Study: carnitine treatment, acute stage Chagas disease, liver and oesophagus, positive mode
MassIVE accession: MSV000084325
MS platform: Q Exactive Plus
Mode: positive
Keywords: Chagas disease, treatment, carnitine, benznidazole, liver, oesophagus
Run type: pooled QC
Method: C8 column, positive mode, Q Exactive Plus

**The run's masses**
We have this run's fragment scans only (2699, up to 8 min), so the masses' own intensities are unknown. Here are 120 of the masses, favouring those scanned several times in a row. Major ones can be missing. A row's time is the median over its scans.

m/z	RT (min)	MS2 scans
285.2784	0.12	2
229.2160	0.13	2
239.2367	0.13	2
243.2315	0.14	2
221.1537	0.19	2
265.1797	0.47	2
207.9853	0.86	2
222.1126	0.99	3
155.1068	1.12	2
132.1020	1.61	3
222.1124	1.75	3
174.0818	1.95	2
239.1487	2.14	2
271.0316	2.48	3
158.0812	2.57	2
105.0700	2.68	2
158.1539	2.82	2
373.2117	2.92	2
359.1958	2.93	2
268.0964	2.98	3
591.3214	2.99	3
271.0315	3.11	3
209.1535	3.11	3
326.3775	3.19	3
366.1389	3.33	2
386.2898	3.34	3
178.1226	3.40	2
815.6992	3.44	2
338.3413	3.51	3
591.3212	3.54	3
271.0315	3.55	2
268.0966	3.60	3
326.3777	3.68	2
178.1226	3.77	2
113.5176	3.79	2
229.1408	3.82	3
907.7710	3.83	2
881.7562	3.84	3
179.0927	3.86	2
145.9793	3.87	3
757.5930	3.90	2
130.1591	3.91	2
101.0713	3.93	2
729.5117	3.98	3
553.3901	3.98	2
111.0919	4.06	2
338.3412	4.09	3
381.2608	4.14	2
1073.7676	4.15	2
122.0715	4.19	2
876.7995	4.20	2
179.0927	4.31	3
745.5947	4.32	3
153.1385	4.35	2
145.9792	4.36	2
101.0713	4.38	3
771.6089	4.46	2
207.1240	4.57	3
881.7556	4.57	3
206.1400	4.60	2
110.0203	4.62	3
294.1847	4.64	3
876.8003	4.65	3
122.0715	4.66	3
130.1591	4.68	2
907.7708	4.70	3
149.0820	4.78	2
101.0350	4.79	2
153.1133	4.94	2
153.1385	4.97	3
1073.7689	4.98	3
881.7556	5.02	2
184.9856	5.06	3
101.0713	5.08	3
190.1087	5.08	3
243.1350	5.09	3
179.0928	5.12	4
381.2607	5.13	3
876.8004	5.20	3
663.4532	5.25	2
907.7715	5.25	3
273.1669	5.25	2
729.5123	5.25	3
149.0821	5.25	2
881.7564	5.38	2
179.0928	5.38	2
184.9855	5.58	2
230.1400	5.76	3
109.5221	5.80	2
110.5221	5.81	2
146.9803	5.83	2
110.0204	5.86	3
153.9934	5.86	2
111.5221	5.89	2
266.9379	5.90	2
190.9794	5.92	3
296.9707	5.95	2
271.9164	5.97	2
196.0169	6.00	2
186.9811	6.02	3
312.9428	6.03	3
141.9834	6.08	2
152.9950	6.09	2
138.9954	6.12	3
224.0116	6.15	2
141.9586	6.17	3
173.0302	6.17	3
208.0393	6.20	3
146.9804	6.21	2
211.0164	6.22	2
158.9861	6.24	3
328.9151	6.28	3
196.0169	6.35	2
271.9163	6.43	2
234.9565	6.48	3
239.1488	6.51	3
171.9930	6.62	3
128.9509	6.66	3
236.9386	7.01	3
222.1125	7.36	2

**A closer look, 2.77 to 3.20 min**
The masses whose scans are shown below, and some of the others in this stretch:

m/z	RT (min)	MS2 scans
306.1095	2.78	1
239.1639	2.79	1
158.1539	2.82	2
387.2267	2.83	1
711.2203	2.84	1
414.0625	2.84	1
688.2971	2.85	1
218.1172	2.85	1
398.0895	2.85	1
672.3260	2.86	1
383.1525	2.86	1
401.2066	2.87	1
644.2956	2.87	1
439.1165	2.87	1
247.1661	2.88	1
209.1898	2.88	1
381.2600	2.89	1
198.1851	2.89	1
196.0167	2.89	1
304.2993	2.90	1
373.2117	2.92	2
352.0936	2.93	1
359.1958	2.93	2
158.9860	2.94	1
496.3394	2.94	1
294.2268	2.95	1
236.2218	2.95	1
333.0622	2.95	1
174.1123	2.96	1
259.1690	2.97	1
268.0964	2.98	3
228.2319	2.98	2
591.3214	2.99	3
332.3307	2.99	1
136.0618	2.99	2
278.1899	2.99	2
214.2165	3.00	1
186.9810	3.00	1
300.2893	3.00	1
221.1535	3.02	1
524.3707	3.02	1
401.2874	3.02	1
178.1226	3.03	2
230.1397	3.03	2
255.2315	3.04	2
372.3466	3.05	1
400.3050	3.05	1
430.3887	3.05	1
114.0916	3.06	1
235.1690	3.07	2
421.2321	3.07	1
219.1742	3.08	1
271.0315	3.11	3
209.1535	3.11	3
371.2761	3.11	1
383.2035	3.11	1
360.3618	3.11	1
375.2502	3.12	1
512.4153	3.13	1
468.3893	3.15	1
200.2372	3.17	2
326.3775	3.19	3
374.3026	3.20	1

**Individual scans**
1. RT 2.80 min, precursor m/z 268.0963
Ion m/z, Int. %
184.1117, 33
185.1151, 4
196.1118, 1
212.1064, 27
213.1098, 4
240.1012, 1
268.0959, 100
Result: The ion is C16H14NO3+. May be an in-source fragment. (p = 0.99).
Peak formulas, by exact mass:
- 268.0959: C16H14NO3+ precursor
- 212.1064: C14H14NO+ (loss of C2O2)
- 184.1117: C13H14N+ (loss of C3O3)

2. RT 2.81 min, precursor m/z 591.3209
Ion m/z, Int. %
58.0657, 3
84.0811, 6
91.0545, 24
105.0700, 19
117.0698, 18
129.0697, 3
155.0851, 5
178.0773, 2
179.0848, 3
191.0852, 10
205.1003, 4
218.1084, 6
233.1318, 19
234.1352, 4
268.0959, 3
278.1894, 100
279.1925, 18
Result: Tentative composition C38H43N2O4+. (p = 0.71).
Peak formulas, by exact mass:
- 278.1894: C20H24N+
- 233.1318: C18H17+
- 205.1003: C16H13+
- 191.0852: C15H11+
- 155.0851: C12H11+
- 117.0698: C9H9+
- 105.0700: C8H9+
- 91.0545: C7H7+
- 84.0811: C5H10N+

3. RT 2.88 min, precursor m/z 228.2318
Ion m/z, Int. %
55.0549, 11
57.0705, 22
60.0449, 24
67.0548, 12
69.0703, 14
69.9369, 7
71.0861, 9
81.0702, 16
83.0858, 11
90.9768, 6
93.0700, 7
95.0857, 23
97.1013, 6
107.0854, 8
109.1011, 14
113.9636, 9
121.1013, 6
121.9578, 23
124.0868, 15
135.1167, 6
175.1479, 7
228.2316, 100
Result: Tentative composition C14H30NO+. (p = 0.59).
Peak formulas, by exact mass:
- 228.2316: C14H30NO+ precursor
- 121.1013: C9H13+
- 109.1011: C8H13+
- 107.0854: C8H11+
- 97.1013: C7H13+
- 95.0857: C7H11+
- 93.0700: C7H9+
- 83.0858: C6H11+
- 81.0702: C6H9+
- 71.0861: C5H11+
- 69.0703: C5H9+
- 67.0548: C5H7+
- 60.0449: C2H6NO+
- 57.0705: C4H9+
- 55.0549: C4H7+

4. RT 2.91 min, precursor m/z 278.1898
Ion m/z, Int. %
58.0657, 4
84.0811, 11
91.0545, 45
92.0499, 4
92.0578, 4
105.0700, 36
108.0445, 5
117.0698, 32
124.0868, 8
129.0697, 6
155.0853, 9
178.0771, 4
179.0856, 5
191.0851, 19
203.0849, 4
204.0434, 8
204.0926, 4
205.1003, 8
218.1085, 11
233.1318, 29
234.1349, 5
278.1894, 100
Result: The ion is C20H24N+. (p = 1.00).
Peak formulas, by exact mass:
- 278.1894: C20H24N+ precursor
- 233.1318: C18H17+ (loss of C2H7N)
- 218.1085: C17H14+•
- 205.1003: C16H13+ (loss of C4H11N)
- 191.0851: C15H11+ (loss of C5H13N)
- 179.0856: C14H11+ (loss of C6H13N)
- 155.0853: C12H11+
- 129.0697: C10H9+
- 117.0698: C9H9+
- 105.0700: C8H9+
- 92.0499: C6H6N+
- 91.0545: C7H7+
- 84.0811: C5H10N+
- 58.0657: C3H8N+

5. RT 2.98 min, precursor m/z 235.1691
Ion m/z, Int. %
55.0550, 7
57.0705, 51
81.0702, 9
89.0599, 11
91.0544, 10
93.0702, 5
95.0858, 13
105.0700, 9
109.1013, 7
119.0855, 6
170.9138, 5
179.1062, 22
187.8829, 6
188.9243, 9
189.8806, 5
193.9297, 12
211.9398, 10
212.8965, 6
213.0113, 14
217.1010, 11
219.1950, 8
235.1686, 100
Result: The ion is C15H23O2+. (p = 0.99).
Peak formulas, by exact mass:
- 235.1686: C15H23O2+ precursor
- 179.1062: C11H15O2+ (loss of C4H8)
- 119.0855: C9H11+
- 109.1013: C8H13+
- 105.0700: C8H9+
- 95.0858: C7H11+
- 93.0702: C7H9+
- 91.0544: C7H7+
- 81.0702: C6H9+
- 57.0705: C4H9+
- 55.0550: C4H7+

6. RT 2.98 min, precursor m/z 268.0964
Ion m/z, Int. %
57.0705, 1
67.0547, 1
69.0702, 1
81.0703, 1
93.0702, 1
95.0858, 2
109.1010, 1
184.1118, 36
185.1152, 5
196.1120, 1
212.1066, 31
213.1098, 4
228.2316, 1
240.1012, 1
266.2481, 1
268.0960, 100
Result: The ion is C16H14NO3+. May be an in-source fragment. (p = 0.99).
Peak formulas, by exact mass:
- 268.0960: C16H14NO3+ precursor
- 240.1012: C15H14NO2+ (loss of CO)
- 212.1066: C14H14NO+ (loss of C2O2)
- 184.1118: C13H14N+ (loss of C3O3)

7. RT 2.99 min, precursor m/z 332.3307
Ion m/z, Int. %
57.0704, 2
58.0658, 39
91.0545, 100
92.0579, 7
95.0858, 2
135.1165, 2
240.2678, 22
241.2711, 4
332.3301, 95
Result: The ion is C23H42N+. (p = 1.00).
Peak formulas, by exact mass:
- 332.3301: C23H42N+ precursor
- 240.2678: C16H34N+ (loss of C7H8)
- 91.0545: C7H7+
- 58.0658: C3H8N+

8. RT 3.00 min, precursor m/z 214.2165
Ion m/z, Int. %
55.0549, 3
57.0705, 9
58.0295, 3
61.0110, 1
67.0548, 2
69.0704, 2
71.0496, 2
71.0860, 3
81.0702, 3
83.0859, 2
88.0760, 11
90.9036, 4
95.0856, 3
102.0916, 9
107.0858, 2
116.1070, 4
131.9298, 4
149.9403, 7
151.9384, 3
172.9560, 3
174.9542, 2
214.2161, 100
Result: The ion is C13H28NO+. (p = 1.00).
Peak formulas, by exact mass:
- 214.2161: C13H28NO+ precursor
- 116.1070: C6H14NO+ (loss of C7H14)
- 107.0858: C8H11+
- 102.0916: C5H12NO+
- 95.0856: C7H11+
- 88.0760: C4H10NO+
- 83.0859: C6H11+
- 81.0702: C6H9+
- 71.0860: C5H11+
- 71.0496: C4H7O+
- 69.0704: C5H9+
- 67.0548: C5H7+
- 58.0295: C2H4NO+
- 57.0705: C4H9+
- 55.0549: C4H7+

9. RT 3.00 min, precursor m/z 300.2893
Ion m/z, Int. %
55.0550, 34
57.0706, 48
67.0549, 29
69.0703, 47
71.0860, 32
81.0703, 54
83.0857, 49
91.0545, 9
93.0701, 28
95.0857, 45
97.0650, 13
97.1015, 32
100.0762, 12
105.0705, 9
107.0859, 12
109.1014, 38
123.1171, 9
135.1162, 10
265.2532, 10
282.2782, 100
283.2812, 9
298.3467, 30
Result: The ion is C18H38NO2+. (p = 1.00).
Peak formulas, by exact mass:
- 282.2782: C18H36NO+ (loss of H2O)
- 265.2532: C18H33O+ (loss of H2O + NH3)
- 135.1162: C10H15+
- 123.1171: C9H15+
- 109.1014: C8H13+
- 107.0859: C8H11+
- 105.0705: C8H9+
- 100.0762: C5H10NO+
- 97.1015: C7H13+
- 97.0650: C6H9O+
- 95.0857: C7H11+
- 93.0701: C7H9+
- 91.0545: C7H7+
- 83.0857: C6H11+
- 81.0703: C6H9+
- 71.0860: C5H11+
- 69.0703: C5H9+
- 67.0549: C5H7+
- 57.0706: C4H9+
- 55.0550: C4H7+

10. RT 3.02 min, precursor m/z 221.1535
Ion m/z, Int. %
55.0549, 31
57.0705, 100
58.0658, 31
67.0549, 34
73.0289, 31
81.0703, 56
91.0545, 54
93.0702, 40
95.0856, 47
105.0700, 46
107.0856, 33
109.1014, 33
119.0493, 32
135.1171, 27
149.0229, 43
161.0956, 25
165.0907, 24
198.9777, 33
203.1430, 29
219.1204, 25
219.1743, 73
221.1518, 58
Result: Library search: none. No confident formula. Neutral losses: H2O to 203.1430, C4H8 to 165.0907. Low-mass fragments fit 135.1171 C10H15+, 109.1014 C8H13+, 107.0856 C8H11+, 105.0700 C8H9+, 95.0856 C7H11+, 93.0702 C7H9+, 91.0545 C7H7+, 81.0703 C6H9+, 73.0289 C3H5O2+, 67.0549 C5H7+, 58.0658 C3H8N+, 57.0705 C4H9+. Commonly read as 91.0545 (benzyl or tropylium), though other structures fit.

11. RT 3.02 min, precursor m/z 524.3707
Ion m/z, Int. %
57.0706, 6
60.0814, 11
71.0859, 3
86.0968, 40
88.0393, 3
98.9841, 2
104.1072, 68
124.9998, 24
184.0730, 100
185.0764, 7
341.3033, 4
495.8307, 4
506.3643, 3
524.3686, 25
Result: [M+H]+ of LPC 18:0, C26H54NO7P (rule-based lipid annotation).
Peak formulas, by exact mass:
- 524.3686: C26H55NO7P+ precursor
- 184.0730: C5H15NO4P+
- 124.9998: C2H6O4P+
- 104.1072: C5H14NO+
- 86.0968: C5H12N+
- 60.0814: C3H10N+
- 57.0706: C4H9+

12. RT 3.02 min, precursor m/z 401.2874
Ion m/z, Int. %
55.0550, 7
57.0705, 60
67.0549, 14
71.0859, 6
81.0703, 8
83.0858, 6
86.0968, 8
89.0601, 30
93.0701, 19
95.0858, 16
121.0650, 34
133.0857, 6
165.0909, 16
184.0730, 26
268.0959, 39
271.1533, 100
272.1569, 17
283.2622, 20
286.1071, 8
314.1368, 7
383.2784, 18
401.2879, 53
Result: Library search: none. No confident formula. Low-mass fragments fit 133.0857 C6H13O3+, 121.0650 C8H9O+, 95.0858 C7H11+, 93.0701 C7H9+, 89.0601 C4H9O2+, 86.0968 C5H12N+, 83.0858 C6H11+, 81.0703 C6H9+, 71.0859 C5H11+, 67.0549 C5H7+, 57.0705 C4H9+. Commonly read as 89.0601 (polyethylene glycol unit), though other structures fit.

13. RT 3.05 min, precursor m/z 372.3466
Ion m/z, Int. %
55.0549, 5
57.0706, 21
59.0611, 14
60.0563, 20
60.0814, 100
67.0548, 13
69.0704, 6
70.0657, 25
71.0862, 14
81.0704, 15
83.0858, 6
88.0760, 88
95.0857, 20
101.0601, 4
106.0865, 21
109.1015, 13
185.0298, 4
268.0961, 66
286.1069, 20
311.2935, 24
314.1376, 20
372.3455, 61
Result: The ion is C22H46NO3+. (p = 0.99).
Peak formulas, by exact mass:
- 372.3455: C22H46NO3+ precursor
- 311.2935: C20H39O2+ (loss of C2H7NO)
- 109.1015: C8H13+
- 101.0601: C5H9O2+
- 95.0857: C7H11+
- 83.0858: C6H11+
- 81.0704: C6H9+
- 71.0862: C5H11+
- 69.0704: C5H9+
- 67.0548: C5H7+
- 57.0706: C4H9+
- 55.0549: C4H7+

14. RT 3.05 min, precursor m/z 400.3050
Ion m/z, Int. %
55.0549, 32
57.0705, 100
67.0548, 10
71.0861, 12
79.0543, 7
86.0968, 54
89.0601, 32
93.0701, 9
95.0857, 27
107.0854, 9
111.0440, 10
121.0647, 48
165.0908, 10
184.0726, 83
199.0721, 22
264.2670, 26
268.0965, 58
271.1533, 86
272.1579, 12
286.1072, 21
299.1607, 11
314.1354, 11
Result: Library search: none. No confident formula. Low-mass fragments fit 121.0647 C8H9O+, 111.0440 C6H7O2+, 107.0854 C8H11+, 95.0857 C7H11+, 93.0701 C7H9+, 89.0601 C4H9O2+, 86.0968 C5H12N+, 79.0543 C6H7+, 71.0861 C5H11+, 67.0548 C5H7+, 57.0705 C4H9+, 55.0549 C4H7+. Commonly read as 89.0601 (polyethylene glycol unit), though other structures fit.

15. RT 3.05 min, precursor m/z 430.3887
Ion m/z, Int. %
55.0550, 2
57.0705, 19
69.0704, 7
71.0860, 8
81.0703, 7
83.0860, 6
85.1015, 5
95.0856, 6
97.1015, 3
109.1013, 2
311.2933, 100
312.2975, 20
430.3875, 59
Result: The ion is C25H52NO4+. (p = 0.93).
Peak formulas, by exact mass:
- 430.3875: C25H52NO4+ precursor
- 311.2933: C20H39O2+
- 95.0856: C7H11+
- 85.1015: C6H13+
- 83.0860: C6H11+
- 81.0703: C6H9+
- 71.0860: C5H11+
- 69.0704: C5H9+
- 57.0705: C4H9+
Candidates for C25H52NO4 [M]+, with the chance of each:
- 0.36 bis(2-hydroxyethyl)-methyl-(2-octadecanoyloxyethyl)azanium, CCCCCCCCCCCCCCCCCC(=O)OCC[N+](C)(CCO)CCO
- 0.64 not listed

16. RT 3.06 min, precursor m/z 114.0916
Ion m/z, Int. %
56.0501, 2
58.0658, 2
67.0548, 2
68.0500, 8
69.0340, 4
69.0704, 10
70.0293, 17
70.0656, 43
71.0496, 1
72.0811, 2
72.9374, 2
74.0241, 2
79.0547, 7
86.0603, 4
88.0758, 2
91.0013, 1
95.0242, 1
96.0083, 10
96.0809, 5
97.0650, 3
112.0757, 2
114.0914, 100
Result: Likely formula C6H11NO ([M+H]+, ion C6H12NO+). (p = 0.79).
Peak formulas, by exact mass:
- 114.0914: C6H12NO+ precursor
- 97.0650: C6H9O+ (loss of NH3)
- 96.0809: C6H10N+ (loss of H2O)
- 86.0603: C4H8NO+ (loss of C2H4)
- 79.0547: C6H7+ (loss of H2O + NH3)
- 70.0656: C4H8N+ (loss of C2H4O)
- 70.0293: C3H4NO+ (loss of C3H8)
- 69.0704: C5H9+ (loss of CH3NO)
- 69.0340: C4H5O+ (loss of C2H7N)
- 68.0500: C4H6N+ (loss of C2H6O)

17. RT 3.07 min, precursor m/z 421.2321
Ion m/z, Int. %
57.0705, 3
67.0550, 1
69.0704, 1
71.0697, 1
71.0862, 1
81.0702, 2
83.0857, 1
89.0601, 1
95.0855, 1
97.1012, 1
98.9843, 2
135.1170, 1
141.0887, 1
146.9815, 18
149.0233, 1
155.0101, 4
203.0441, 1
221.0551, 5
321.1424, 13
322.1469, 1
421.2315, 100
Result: Likely formula C18H39O7P ([M+Na]+, ion C18H39NaO7P+). (p = 0.95).
Peak formulas, by exact mass:
- 421.2315: C18H39NaO7P+ precursor
- 321.1424: C12H27NaO6P+
- 221.0551: C6H15NaO5P+
- 203.0441: C6H13NaO4P+
- 146.9815: C2H5NaO4P+
- 141.0887: C6H14NaO2+
- 95.0855: C7H11+
- 89.0601: C4H9O2+
- 83.0857: C6H11+
- 81.0702: C6H9+
- 71.0862: C5H11+
- 69.0704: C5H9+
- 57.0705: C4H9+
Candidates for C18H39O7P [M+Na]+, with the chance of each:
- 0.16 Tri(butoxyethyl)phosphate, CCCCOCCOP(=O)(OCCOCCCC)OCCOCCCC
- 0.84 not listed

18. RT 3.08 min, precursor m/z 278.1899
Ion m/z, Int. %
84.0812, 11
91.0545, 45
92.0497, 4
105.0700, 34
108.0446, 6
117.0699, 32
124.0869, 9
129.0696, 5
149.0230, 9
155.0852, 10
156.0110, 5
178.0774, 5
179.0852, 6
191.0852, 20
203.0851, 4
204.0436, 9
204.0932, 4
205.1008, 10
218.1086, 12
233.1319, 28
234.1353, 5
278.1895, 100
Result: The ion is C20H24N+. (p = 1.00).
Peak formulas, by exact mass:
- 278.1895: C20H24N+ precursor
- 233.1319: C18H17+ (loss of C2H7N)
- 218.1086: C17H14+•
- 205.1008: C16H13+ (loss of C4H11N)
- 191.0852: C15H11+ (loss of C5H13N)
- 179.0852: C14H11+ (loss of C6H13N)
- 178.0774: C14H10+•
- 155.0852: C12H11+
- 129.0696: C10H9+
- 117.0699: C9H9+
- 105.0700: C8H9+
- 92.0497: C6H6N+
- 91.0545: C7H7+
- 84.0812: C5H10N+

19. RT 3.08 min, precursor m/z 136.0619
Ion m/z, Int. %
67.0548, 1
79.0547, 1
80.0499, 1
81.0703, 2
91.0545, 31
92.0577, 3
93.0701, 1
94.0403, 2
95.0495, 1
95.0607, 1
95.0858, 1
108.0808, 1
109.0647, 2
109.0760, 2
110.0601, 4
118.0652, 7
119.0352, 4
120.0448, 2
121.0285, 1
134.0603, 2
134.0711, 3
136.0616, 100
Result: The ion is C5H6N5+.

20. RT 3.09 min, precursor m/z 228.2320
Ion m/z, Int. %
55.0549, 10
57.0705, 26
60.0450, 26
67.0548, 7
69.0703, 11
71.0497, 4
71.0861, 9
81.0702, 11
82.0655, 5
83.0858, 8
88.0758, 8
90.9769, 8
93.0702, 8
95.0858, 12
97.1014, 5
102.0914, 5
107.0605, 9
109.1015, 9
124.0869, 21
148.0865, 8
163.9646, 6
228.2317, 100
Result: Tentative composition C14H30NO+. (p = 0.86).
Peak formulas, by exact mass:
- 228.2317: C14H30NO+ precursor
- 109.1015: C8H13+
- 102.0914: C5H12NO+
- 97.1014: C7H13+
- 95.0858: C7H11+
- 93.0702: C7H9+
- 88.0758: C4H10NO+
- 83.0858: C6H11+
- 82.0655: C5H8N+
- 81.0702: C6H9+
- 71.0861: C5H11+
- 71.0497: C4H7O+
- 69.0703: C5H9+
- 67.0548: C5H7+
- 60.0450: C2H6NO+
- 57.0705: C4H9+
- 55.0549: C4H7+
Candidates for C14H29NO [M+H]+, with the chance of each:
- 0.07 Tetradecanamide, CCCCCCCCCCCCCC(N)=O
- 0.93 not listed

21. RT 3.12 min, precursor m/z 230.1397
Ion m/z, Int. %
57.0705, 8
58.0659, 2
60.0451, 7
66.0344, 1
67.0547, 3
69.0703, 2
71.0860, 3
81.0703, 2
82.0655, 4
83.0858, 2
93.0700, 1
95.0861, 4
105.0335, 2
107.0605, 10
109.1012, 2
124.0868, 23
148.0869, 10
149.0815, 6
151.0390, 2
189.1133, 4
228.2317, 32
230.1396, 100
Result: Tentative composition C12H16N5+. (p = 0.81).
Peak formulas, by exact mass:
- 230.1396: C12H16N5+ precursor
- 189.1133: C10H13N4+ (loss of C2H3N)
- 149.0815: C7H9N4+ (loss of C5H7N)
- 148.0869: C8H10N3+ (loss of C4H6N2)
- 124.0868: C6H10N3+
- 109.1012: C8H13+
- 107.0605: C6H7N2+
- 95.0861: C7H11+
- 83.0858: C6H11+
- 82.0655: C5H8N+
- 81.0703: C6H9+
- 71.0860: C5H11+
- 69.0703: C5H9+
- 67.0547: C5H7+
- 58.0659: C3H8N+
- 57.0705: C4H9+

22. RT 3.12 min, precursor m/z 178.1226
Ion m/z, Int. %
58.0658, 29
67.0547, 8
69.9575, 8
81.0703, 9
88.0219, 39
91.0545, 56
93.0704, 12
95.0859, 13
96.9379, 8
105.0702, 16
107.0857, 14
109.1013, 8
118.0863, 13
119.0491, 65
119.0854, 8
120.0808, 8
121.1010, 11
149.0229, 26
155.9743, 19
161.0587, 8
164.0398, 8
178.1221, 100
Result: Likely formula C11H15NO ([M+H]+, ion C11H16NO+). (p = 0.92).
Peak formulas, by exact mass:
- 178.1221: C11H16NO+ precursor
- 121.1010: C9H13+ (loss of C2H3NO)
- 120.0808: C8H10N+ (loss of C3H6O)
- 119.0854: C9H11+ (loss of C2H5NO)
- 119.0491: C8H7O+ (loss of C3H9N)
- 109.1013: C8H13+ (loss of C3H3NO)
- 107.0857: C8H11+ (loss of C3H5NO)
- 105.0702: C8H9+ (loss of C3H7NO)
- 95.0859: C7H11+ (loss of C4H5NO)
- 93.0704: C7H9+ (loss of C4H7NO)
- 91.0545: C7H7+ (loss of C4H9NO)
- 81.0703: C6H9+ (loss of C5H7NO)
- 67.0547: C5H7+
- 58.0658: C3H8N+
Candidates, with the chance of each:
- 0.07 Deterenol, CC(C)NCC(O)c1ccc(O)cc1 as [M+H-H2O]+
- 0.03 2,3-dimethyl-3,4,5,6-tetrahydroisoquinolin-1-one, CC1CC2=C(C=CCC2)C(=O)N1C as [M+H]+
- 0.90 not listed

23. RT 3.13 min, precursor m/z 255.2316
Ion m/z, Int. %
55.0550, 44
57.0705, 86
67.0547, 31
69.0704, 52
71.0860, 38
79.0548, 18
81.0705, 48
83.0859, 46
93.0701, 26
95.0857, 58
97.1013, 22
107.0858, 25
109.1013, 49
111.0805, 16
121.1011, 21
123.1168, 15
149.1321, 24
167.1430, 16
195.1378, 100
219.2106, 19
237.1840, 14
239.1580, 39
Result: The ion is C16H31O2+. (p = 1.00).
Peak formulas, by exact mass:
- 219.2106: C16H27+ (loss of 2 H2O)
- 167.1430: C11H19O+ (loss of C5H12O)
- 123.1168: C9H15+
- 121.1011: C9H13+
- 111.0805: C7H11O+
- 109.1013: C8H13+
- 107.0858: C8H11+
- 97.1013: C7H13+
- 95.0857: C7H11+
- 93.0701: C7H9+
- 83.0859: C6H11+
- 81.0705: C6H9+
- 79.0548: C6H7+
- 71.0860: C5H11+
- 69.0704: C5H9+
- 67.0547: C5H7+
- 57.0705: C4H9+
- 55.0550: C4H7+

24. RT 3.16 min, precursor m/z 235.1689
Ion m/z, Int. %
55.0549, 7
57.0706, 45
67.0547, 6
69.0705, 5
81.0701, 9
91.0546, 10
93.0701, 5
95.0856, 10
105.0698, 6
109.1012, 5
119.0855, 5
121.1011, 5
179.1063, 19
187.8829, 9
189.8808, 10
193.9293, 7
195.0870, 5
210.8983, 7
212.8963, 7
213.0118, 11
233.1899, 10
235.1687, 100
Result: The ion is C15H23O2+. (p = 1.00).
Peak formulas, by exact mass:
- 235.1687: C15H23O2+ precursor
- 179.1063: C11H15O2+ (loss of C4H8)
- 121.1011: C9H13+
- 119.0855: C9H11+
- 109.1012: C8H13+
- 105.0698: C8H9+
- 95.0856: C7H11+
- 93.0701: C7H9+
- 91.0546: C7H7+
- 81.0701: C6H9+
- 69.0705: C5H9+
- 67.0547: C5H7+
- 57.0706: C4H9+
- 55.0549: C4H7+

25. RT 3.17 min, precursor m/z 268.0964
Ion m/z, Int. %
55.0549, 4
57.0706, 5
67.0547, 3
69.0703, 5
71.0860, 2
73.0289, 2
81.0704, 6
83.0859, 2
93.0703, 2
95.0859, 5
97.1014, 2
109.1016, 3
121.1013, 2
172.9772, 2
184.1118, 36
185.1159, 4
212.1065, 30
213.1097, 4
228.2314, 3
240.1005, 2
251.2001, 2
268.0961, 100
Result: Tentative composition C16H14NO3+. (p = 0.88).
Peak formulas, by exact mass:
- 268.0961: C16H14NO3+ precursor
- 212.1065: C14H14NO+ (loss of C2O2)
- 184.1118: C13H14N+ (loss of C3O3)
- 93.0703: C7H9+
- 81.0704: C6H9+
- 73.0289: C3H5O2+
- 67.0547: C5H7+
- 55.0549: C4H7+

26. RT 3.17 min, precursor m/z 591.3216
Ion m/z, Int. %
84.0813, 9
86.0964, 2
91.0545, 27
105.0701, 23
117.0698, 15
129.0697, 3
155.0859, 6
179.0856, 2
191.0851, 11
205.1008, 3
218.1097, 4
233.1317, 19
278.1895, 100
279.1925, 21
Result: Tentative composition C38H43N2O4+. (p = 0.71).
Peak formulas, by exact mass:
- 278.1895: C20H24N+
- 233.1317: C18H17+
- 191.0851: C15H11+
- 155.0859: C12H11+
- 117.0698: C9H9+
- 105.0701: C8H9+
- 91.0545: C7H7+
- 84.0813: C5H10N+

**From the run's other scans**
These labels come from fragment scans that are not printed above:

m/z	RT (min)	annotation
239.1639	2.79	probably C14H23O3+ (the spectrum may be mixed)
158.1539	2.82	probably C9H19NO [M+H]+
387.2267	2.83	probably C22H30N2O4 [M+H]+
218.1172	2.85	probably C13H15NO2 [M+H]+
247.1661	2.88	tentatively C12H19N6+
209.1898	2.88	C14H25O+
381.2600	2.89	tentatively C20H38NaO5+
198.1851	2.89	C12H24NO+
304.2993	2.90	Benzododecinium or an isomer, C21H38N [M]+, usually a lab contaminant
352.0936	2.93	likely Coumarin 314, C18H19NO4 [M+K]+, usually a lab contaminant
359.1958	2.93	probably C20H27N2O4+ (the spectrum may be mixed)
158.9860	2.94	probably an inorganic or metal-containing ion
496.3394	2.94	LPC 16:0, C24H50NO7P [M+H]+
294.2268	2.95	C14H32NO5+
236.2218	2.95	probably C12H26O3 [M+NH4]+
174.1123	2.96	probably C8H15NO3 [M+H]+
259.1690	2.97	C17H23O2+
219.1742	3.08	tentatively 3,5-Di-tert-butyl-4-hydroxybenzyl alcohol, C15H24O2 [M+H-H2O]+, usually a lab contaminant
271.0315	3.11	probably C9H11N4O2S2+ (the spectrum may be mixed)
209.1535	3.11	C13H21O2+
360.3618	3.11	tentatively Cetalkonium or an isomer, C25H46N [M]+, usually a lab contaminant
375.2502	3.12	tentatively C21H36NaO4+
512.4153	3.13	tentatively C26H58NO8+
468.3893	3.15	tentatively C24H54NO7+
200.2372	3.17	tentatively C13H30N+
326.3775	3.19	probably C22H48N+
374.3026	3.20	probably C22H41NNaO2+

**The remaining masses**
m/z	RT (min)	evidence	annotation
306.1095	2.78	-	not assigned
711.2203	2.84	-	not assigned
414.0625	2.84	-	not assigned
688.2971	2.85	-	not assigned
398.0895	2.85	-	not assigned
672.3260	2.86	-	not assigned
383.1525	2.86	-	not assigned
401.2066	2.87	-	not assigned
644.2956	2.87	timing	probably [2M+NH4]+ of the molecule that gives 352.0936 (likely Coumarin 314), usually a lab contaminant
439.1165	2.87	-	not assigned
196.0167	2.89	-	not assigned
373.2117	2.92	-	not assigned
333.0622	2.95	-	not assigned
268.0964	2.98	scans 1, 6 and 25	C16H14NO3+
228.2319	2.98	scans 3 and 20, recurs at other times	tentatively C14H30NO+ (perhaps background, or a peak's tail)
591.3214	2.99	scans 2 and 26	tentatively C38H43N2O4+
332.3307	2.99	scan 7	C23H42N+
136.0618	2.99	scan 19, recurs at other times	probably C5H6N5+ (perhaps background, or a peak's tail)
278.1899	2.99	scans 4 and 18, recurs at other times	C20H24N+ (perhaps background, or a peak's tail)
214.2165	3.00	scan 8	C13H28NO+
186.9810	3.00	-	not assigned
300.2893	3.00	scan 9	C18H38NO2+
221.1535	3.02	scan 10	not assigned
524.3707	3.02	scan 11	LPC 18:0, C26H54NO7P [M+H]+
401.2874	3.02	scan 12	not assigned
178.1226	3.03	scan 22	probably C11H15NO [M+H]+
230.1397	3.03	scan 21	tentatively C12H16N5+
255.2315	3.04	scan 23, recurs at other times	C16H31O2+ (perhaps background, or a peak's tail)
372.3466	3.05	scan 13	C22H46NO3+
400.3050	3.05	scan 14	not assigned
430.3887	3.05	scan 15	C25H52NO4+
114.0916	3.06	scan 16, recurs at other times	probably C6H11NO [M+H]+ (perhaps background, or a peak's tail)
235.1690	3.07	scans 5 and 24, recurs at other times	C15H23O2+ (perhaps background, or a peak's tail)
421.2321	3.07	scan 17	probably C18H39O7P [M+Na]+
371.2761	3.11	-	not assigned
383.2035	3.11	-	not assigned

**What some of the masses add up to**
- At 2.93 min, 2 masses probably come from one molecule, likely Coumarin 314 (C18H19NO4), usually a lab contaminant: 352.0936 [M+K]+ and 644.2956 [2M+NH4]+.